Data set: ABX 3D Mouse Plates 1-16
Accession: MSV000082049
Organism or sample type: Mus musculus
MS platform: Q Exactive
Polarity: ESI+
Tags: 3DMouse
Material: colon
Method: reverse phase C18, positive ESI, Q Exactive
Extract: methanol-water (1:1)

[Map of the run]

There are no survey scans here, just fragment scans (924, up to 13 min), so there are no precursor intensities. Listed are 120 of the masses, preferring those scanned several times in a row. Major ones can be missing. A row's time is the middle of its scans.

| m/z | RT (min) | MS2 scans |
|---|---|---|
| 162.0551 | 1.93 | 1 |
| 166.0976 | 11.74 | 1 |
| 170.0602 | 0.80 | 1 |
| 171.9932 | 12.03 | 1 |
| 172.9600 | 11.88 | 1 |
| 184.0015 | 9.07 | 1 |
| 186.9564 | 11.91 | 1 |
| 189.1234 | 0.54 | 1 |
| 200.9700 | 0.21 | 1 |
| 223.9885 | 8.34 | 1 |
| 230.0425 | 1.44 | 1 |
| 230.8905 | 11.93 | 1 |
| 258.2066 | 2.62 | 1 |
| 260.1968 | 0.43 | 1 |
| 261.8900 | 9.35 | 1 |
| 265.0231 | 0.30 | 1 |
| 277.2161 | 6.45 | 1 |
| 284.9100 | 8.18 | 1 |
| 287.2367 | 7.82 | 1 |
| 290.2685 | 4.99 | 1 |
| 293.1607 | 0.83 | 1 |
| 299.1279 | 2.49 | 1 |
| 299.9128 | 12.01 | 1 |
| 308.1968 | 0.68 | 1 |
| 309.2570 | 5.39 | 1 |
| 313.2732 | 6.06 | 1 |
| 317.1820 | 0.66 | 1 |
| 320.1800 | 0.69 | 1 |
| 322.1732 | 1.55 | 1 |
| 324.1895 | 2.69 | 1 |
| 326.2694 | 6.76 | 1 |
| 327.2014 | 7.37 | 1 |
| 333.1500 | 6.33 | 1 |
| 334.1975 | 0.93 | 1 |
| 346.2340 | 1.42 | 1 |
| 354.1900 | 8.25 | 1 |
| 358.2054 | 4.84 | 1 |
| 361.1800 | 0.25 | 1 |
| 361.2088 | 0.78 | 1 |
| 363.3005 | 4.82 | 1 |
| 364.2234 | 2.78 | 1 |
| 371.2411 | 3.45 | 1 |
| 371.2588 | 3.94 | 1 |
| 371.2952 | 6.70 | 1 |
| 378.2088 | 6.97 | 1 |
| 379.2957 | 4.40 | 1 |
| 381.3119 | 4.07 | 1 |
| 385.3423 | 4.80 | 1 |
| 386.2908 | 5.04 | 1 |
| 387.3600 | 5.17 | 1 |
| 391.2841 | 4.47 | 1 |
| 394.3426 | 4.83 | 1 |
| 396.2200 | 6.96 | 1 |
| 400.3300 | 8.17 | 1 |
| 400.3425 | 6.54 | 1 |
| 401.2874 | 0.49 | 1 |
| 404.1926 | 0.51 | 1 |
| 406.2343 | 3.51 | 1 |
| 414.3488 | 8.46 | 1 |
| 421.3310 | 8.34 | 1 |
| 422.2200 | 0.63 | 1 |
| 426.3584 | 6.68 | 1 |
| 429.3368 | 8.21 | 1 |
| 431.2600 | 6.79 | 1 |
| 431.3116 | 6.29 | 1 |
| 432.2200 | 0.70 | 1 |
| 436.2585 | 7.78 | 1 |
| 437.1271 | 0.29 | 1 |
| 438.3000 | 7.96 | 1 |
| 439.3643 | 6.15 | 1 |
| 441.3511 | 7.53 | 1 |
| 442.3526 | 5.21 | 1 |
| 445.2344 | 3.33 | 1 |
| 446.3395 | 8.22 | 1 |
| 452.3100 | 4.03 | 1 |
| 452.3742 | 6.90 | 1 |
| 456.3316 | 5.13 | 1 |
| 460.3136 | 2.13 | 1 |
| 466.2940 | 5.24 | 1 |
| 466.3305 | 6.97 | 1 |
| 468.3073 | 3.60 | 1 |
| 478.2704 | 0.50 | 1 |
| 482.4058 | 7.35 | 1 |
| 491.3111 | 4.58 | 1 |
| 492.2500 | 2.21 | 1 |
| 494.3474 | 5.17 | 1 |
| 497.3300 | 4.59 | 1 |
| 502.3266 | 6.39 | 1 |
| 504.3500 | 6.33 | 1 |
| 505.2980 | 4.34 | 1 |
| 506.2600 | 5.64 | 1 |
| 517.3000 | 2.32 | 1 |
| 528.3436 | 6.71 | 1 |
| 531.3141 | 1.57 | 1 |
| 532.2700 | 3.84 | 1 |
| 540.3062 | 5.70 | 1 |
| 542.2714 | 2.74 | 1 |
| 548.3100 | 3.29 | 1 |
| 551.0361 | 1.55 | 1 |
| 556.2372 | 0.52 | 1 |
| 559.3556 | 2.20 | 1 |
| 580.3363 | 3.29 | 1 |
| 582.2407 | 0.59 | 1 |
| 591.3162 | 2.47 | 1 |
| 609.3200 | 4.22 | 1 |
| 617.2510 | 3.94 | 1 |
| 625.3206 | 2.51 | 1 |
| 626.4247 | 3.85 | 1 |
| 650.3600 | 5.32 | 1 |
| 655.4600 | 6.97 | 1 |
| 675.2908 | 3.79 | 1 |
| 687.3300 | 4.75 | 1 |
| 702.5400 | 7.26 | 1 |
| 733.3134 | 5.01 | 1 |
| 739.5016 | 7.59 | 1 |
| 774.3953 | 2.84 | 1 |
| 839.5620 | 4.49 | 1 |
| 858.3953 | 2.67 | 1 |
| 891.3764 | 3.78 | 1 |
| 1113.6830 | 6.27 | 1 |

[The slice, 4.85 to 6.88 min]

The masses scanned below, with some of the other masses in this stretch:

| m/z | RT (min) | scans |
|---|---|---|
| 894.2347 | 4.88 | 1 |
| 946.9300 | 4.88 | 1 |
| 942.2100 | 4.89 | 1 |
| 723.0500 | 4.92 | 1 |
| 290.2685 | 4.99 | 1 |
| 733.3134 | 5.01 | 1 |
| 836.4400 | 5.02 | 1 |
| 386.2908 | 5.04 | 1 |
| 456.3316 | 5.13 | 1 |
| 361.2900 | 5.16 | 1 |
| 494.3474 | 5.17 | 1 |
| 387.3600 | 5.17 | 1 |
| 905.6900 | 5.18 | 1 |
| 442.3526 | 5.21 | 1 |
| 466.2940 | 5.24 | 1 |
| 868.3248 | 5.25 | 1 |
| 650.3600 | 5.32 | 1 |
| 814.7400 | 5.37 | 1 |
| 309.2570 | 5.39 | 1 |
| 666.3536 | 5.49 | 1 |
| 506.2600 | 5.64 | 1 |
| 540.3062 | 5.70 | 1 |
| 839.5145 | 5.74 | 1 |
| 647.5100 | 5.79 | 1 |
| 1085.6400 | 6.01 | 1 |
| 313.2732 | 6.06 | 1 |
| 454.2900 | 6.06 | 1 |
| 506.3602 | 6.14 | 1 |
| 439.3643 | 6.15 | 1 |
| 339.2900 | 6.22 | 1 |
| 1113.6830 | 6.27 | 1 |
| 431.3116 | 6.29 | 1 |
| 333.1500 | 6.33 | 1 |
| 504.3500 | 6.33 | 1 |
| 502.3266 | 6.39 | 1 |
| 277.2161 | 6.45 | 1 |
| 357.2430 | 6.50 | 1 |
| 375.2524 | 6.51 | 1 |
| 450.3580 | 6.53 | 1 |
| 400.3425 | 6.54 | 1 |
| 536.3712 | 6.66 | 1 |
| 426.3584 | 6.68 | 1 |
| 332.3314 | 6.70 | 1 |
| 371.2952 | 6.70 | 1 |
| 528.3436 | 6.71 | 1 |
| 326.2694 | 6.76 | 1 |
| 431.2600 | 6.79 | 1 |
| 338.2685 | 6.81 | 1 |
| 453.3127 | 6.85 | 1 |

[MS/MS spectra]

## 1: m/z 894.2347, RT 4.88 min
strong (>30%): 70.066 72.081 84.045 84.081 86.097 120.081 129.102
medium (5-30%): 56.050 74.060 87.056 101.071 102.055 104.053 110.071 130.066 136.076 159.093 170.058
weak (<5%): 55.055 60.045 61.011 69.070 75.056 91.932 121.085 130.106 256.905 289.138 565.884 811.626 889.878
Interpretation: Small ions: 159.093 C10H11N2+, 130.066 C9H8N+, 129.102 C6H13N2O+, 120.081 C8H10N+, 110.071 C5H8N3+, 102.055 C4H8NO2+, 101.071 C4H9N2O+, 87.056 C3H7N2O+, 86.097 C5H12N+, 84.081 C5H10N+, 84.045 C4H6NO+, 74.060 C3H8NO+, 72.081 C4H10N+, 70.066 C4H8N+, 56.050 C3H6N+. Often a marker: 120.081 (phenylalanine immonium), 110.071 (histidine immonium), 86.097 (leucine or isoleucine immonium); isomers are possible. Formula: undetermined. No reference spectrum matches.

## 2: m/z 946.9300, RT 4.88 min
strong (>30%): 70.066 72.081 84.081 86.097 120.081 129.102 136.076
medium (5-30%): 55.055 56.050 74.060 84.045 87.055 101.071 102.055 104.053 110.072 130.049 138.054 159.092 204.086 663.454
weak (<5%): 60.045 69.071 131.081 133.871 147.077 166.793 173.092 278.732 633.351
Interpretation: Small ions: 159.092 C10H11N2+, 136.076 C8H10NO+, 129.102 C6H13N2O+, 120.081 C8H10N+, 110.072 C5H8N3+, 102.055 C4H8NO2+, 101.071 C4H9N2O+, 87.055 C3H7N2O+, 86.097 C5H12N+, 84.081 C5H10N+, 84.045 C4H6NO+, 74.060 C3H8NO+, 72.081 C4H10N+, 70.066 C4H8N+, 56.050 C3H6N+, 55.055 C4H7+. Often a marker: 136.076 (tyrosine immonium), 120.081 (phenylalanine immonium), 110.072 (histidine immonium); isomers are possible. Formula: undetermined. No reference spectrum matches.

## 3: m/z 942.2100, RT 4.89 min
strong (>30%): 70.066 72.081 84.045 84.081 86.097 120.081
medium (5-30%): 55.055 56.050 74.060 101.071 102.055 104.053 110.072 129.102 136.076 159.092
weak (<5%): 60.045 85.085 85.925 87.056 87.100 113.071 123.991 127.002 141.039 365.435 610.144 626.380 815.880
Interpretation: Small ions: 159.092 C10H11N2+, 136.076 C8H10NO+, 129.102 C6H13N2O+, 120.081 C8H10N+, 110.072 C5H8N3+, 102.055 C4H8NO2+, 101.071 C4H9N2O+, 86.097 C5H12N+, 84.081 C5H10N+, 84.045 C4H6NO+, 74.060 C3H8NO+, 72.081 C4H10N+, 70.066 C4H8N+, 56.050 C3H6N+, 55.055 C4H7+. Often a marker: 136.076 (tyrosine immonium), 120.081 (phenylalanine immonium), 110.072 (histidine immonium); isomers are possible. Formula: undetermined. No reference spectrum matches.

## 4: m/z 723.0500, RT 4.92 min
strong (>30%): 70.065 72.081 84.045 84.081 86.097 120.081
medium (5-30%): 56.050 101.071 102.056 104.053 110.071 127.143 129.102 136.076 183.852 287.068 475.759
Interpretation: Small ions: 136.076 C8H10NO+, 129.102 C6H13N2O+, 120.081 C8H10N+, 110.071 C5H8N3+, 102.056 C4H8NO2+, 101.071 C4H9N2O+, 86.097 C5H12N+, 84.081 C5H10N+, 84.045 C4H6NO+, 72.081 C4H10N+, 70.065 C4H8N+, 56.050 C3H6N+. Often a marker: 136.076 (tyrosine immonium), 120.081 (phenylalanine immonium), 86.097 (leucine or isoleucine immonium); isomers are possible. Formula: undetermined. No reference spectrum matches.

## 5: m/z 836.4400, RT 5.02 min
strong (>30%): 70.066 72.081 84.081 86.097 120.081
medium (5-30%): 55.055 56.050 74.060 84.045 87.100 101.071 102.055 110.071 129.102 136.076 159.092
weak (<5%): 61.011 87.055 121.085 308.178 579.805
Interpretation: Small ions: 159.092 C10H11N2+, 136.076 C8H10NO+, 129.102 C6H13N2O+, 120.081 C8H10N+, 110.071 C5H8N3+, 102.055 C4H8NO2+, 101.071 C4H9N2O+, 86.097 C5H12N+, 84.081 C5H10N+, 84.045 C4H6NO+, 74.060 C3H8NO+, 72.081 C4H10N+, 70.066 C4H8N+, 56.050 C3H6N+, 55.055 C4H7+. Often a marker: 136.076 (tyrosine immonium), 120.081 (phenylalanine immonium), 110.071 (histidine immonium); isomers are possible. Formula: undetermined. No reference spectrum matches.

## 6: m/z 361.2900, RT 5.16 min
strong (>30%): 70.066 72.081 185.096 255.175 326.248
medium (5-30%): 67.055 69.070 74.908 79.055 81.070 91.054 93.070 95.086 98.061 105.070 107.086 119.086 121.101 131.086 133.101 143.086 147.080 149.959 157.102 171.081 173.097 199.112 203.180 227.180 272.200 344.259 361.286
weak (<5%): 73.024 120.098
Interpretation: Small ions: 157.102 C12H13+, 143.086 C11H11+, 133.101 C10H13+, 131.086 C10H11+, 121.101 C9H13+, 119.086 C9H11+, 107.086 C8H11+, 105.070 C8H9+, 98.061 C5H8NO+, 95.086 C7H11+, 93.070 C7H9+, 91.054 C7H7+, 81.070 C6H9+, 79.055 C6H7+, 72.081 C4H10N+, 70.066 C4H8N+, 69.070 C5H9+, 67.055 C5H7+. Often a marker: 91.054 (benzyl or tropylium), 70.066 (proline immonium); isomers are possible. Formula: undetermined. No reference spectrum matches.

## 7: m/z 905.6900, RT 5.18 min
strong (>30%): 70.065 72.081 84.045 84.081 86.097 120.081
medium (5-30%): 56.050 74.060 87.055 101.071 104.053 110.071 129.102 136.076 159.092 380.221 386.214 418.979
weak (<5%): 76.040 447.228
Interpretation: Small ions: 159.092 C10H11N2+, 136.076 C8H10NO+, 129.102 C6H13N2O+, 120.081 C8H10N+, 110.071 C5H8N3+, 101.071 C4H9N2O+, 87.055 C3H7N2O+, 86.097 C5H12N+, 84.081 C5H10N+, 84.045 C4H6NO+, 74.060 C3H8NO+, 72.081 C4H10N+, 70.065 C4H8N+, 56.050 C3H6N+. Often a marker: 136.076 (tyrosine immonium), 120.081 (phenylalanine immonium), 86.097 (leucine or isoleucine immonium); isomers are possible. Formula: undetermined. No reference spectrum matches.

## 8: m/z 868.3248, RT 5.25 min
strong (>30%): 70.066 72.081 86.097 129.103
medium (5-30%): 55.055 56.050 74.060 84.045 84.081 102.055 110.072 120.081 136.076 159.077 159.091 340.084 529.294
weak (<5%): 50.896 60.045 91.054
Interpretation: Small ions: 159.077 C6H11N2O3+, 136.076 C8H10NO+, 129.103 C6H13N2O+, 120.081 C8H10N+, 110.072 C5H8N3+, 102.055 C4H8NO2+, 86.097 C5H12N+, 84.081 C5H10N+, 84.045 C4H6NO+, 74.060 C3H8NO+, 72.081 C4H10N+, 70.066 C4H8N+, 56.050 C3H6N+, 55.055 C4H7+. Often a marker: 136.076 (tyrosine immonium), 120.081 (phenylalanine immonium), 110.072 (histidine immonium); isomers are possible. Formula: undetermined. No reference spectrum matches.

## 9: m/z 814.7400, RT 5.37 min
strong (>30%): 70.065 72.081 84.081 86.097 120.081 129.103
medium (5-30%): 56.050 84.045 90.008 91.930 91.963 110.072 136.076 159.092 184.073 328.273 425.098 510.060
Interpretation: Small ions: 159.092 C10H11N2+, 136.076 C8H10NO+, 129.103 C6H13N2O+, 120.081 C8H10N+, 110.072 C5H8N3+, 86.097 C5H12N+, 84.081 C5H10N+, 84.045 C4H6NO+, 72.081 C4H10N+, 70.065 C4H8N+, 56.050 C3H6N+. Often a marker: 136.076 (tyrosine immonium), 120.081 (phenylalanine immonium), 110.072 (histidine immonium); isomers are possible. Formula: undetermined. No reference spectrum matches.

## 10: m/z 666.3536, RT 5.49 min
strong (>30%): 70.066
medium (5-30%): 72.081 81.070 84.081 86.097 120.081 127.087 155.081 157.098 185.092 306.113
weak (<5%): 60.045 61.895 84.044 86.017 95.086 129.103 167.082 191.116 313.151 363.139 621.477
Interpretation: Small ions: 157.098 C7H13N2O2+, 127.087 C6H11N2O+, 120.081 C8H10N+, 86.097 C5H12N+, 84.081 C5H10N+, 81.070 C6H9+, 72.081 C4H10N+, 70.066 C4H8N+. Often a marker: 120.081 (phenylalanine immonium), 86.097 (leucine or isoleucine immonium), 70.066 (proline immonium); isomers are possible. Formula: undetermined. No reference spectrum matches.

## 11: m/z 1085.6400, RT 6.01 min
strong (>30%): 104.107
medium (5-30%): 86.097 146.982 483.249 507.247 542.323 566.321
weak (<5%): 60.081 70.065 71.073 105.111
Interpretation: Small ions: 104.107 C5H14NO+, 86.097 C5H12N+. Often a marker: 104.107 (choline), 86.097 (leucine or isoleucine immonium); isomers are possible. Formula: undetermined. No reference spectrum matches.

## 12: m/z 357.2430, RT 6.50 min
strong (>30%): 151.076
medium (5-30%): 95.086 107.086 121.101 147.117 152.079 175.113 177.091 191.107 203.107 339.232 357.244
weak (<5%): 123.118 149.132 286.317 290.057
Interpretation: Composition C23H33O3+; not identified further. Confidence 1.00.
Peak assignments:
m/z 95.086 C7H11+
m/z 107.086 C8H11+
m/z 121.101 C9H13+
m/z 123.118 C9H15+
m/z 147.117 C11H15+
m/z 149.132 C11H17+
m/z 151.076 C9H11O2+
m/z 175.113 C12H15O+
m/z 177.091 C11H13O2+
m/z 191.107 C12H15O2+
m/z 203.107 C13H15O2+
m/z 339.232 C23H31O2+ loss of H2O
m/z 357.244 precursor

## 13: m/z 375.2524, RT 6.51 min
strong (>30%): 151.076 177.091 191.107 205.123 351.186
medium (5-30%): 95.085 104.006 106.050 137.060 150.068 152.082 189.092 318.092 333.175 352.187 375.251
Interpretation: Likely formula C23H34O4 ([M+H]+, ion C23H35O4+). Confidence 0.95.
Possible structures for C23H34O4 [M+H]+ (probability):
31% CC(=CCCC1(C)CCc2cc(O)c(C)c(C)c2O1)CCCC(C)C(=O)O
3% COc1cc(C)c2c(c1)CCC(C)(CCCC(C)CC=CC(C)C(=O)O)O2 (in silico)
66% none of these
Peak assignments:
m/z 95.085 C7H11+
m/z 137.060 C8H9O2+
m/z 151.076 C9H11O2+
m/z 177.091 C11H13O2+
m/z 189.092 C12H13O2+
m/z 191.107 C12H15O2+
m/z 205.123 C13H17O2+
m/z 375.251 precursor

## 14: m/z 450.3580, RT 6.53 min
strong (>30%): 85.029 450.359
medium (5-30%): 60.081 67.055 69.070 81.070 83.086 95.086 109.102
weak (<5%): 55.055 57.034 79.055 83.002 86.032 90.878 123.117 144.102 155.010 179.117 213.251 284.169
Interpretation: Composition C27H48NO4+; not identified further. Confidence 1.00.
Peak assignments:
m/z 60.081 C3H10N+
m/z 67.055 C5H7+
m/z 69.070 C5H9+
m/z 81.070 C6H9+
m/z 83.086 C6H11+
m/z 85.029 C4H5O2+
m/z 95.086 C7H11+
m/z 109.102 C8H13+
m/z 450.359 precursor

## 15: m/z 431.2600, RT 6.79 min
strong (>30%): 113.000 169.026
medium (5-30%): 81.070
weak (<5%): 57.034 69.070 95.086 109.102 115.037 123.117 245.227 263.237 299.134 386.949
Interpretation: Small ions: 81.070 C6H9+. Formula candidates: C24H40NaO3S+, score 0.12. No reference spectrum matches.

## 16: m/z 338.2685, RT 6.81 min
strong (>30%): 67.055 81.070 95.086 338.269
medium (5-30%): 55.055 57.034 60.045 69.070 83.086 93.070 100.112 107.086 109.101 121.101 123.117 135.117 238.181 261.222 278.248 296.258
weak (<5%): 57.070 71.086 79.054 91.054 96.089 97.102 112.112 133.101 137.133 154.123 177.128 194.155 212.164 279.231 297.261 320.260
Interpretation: Composition C20H36NO3+; not identified further. Confidence 1.00.
Peak assignments:
m/z 55.055 C4H7+
m/z 57.034 C3H5O+
m/z 57.070 C4H9+
m/z 60.045 C2H6NO+
m/z 67.055 C5H7+
m/z 69.070 C5H9+
m/z 71.086 C5H11+
m/z 79.054 C6H7+
m/z 81.070 C6H9+
m/z 83.086 C6H11+
m/z 91.054 C7H7+
m/z 93.070 C7H9+
m/z 95.086 C7H11+
m/z 97.102 C7H13+
m/z 100.112 C6H14N+
m/z 107.086 C8H11+
m/z 109.101 C8H13+
m/z 112.112 C7H14N+
m/z 121.101 C9H13+
m/z 123.117 C9H15+
m/z 133.101 C10H13+
m/z 135.117 C10H15+
m/z 137.133 C10H17+
m/z 154.123 C9H16NO+
m/z 177.128 C12H17O+
m/z 194.155 C12H20NO+
m/z 238.181 C14H24NO2+
m/z 261.222 C18H29O+ loss of C2H7NO2
m/z 278.248 C18H32NO+ loss of C2H4O2
m/z 296.258 C18H34NO2+ loss of C2H2O
m/z 320.260 C20H34NO2+ loss of H2O
m/z 338.269 precursor

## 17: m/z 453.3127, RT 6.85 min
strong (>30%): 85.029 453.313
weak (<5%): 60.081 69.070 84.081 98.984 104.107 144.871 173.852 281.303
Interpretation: Small ions: 85.029 C4H5O2+, 69.070 C5H9+, 60.081 C3H10N+. Often a marker: 85.029 (the acylcarnitine marker); isomers are possible. Formula candidates: C28H41N2O3+, score 0.23. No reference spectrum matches.

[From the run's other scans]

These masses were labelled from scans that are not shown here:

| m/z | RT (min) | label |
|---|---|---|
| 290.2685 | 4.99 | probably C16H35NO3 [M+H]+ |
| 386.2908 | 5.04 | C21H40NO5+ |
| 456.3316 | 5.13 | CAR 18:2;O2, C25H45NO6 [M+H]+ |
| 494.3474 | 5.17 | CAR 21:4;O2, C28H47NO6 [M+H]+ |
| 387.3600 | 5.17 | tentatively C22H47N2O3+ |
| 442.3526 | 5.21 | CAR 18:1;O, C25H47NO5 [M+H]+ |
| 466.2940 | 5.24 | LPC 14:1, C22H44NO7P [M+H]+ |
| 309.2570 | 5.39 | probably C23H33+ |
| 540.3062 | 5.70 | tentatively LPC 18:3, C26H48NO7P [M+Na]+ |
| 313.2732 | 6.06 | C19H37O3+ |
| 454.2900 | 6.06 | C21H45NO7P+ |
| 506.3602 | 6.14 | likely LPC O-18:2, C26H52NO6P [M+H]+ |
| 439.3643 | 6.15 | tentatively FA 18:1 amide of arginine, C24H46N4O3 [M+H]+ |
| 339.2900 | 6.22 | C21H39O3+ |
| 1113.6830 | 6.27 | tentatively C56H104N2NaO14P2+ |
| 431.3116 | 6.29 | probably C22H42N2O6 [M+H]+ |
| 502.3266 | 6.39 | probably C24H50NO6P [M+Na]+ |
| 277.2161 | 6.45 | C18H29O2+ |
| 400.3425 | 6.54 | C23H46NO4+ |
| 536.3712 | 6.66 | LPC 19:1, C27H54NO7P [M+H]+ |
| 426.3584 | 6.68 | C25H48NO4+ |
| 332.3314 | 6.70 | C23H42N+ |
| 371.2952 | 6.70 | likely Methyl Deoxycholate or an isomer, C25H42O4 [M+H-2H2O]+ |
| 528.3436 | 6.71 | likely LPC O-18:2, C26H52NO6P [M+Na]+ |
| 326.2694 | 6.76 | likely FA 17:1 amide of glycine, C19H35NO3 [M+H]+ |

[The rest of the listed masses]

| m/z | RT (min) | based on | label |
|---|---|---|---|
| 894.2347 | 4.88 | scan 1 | not assigned |
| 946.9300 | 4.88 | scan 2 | not assigned |
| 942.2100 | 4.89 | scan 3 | not assigned |
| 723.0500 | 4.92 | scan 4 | not assigned |
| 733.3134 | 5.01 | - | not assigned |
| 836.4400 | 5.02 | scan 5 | not assigned |
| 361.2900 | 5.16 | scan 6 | not assigned |
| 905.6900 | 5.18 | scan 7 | not assigned |
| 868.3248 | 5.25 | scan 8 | not assigned |
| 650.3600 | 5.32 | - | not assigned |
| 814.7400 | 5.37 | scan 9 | not assigned |
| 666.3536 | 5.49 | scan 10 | not assigned |
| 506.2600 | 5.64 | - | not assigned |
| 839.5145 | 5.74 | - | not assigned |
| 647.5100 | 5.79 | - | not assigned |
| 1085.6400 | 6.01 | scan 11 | not assigned |
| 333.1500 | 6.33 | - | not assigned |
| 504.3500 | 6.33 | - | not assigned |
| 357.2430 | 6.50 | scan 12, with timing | probably [M+H-H2O]+ of the molecule that gives 375.2524 (C23H34O4) |
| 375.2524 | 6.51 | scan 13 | probably C23H34O4 [M+H]+ |
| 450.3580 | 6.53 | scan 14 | C27H48NO4+ |
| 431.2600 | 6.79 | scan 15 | not assigned |
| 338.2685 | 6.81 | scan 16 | C20H36NO3+ |
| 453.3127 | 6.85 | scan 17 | not assigned |

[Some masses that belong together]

- At 6.51 min, 2 masses probably come from one molecule, C23H34O4: 375.2524 [M+H]+ and 357.2430 [M+H-H2O]+.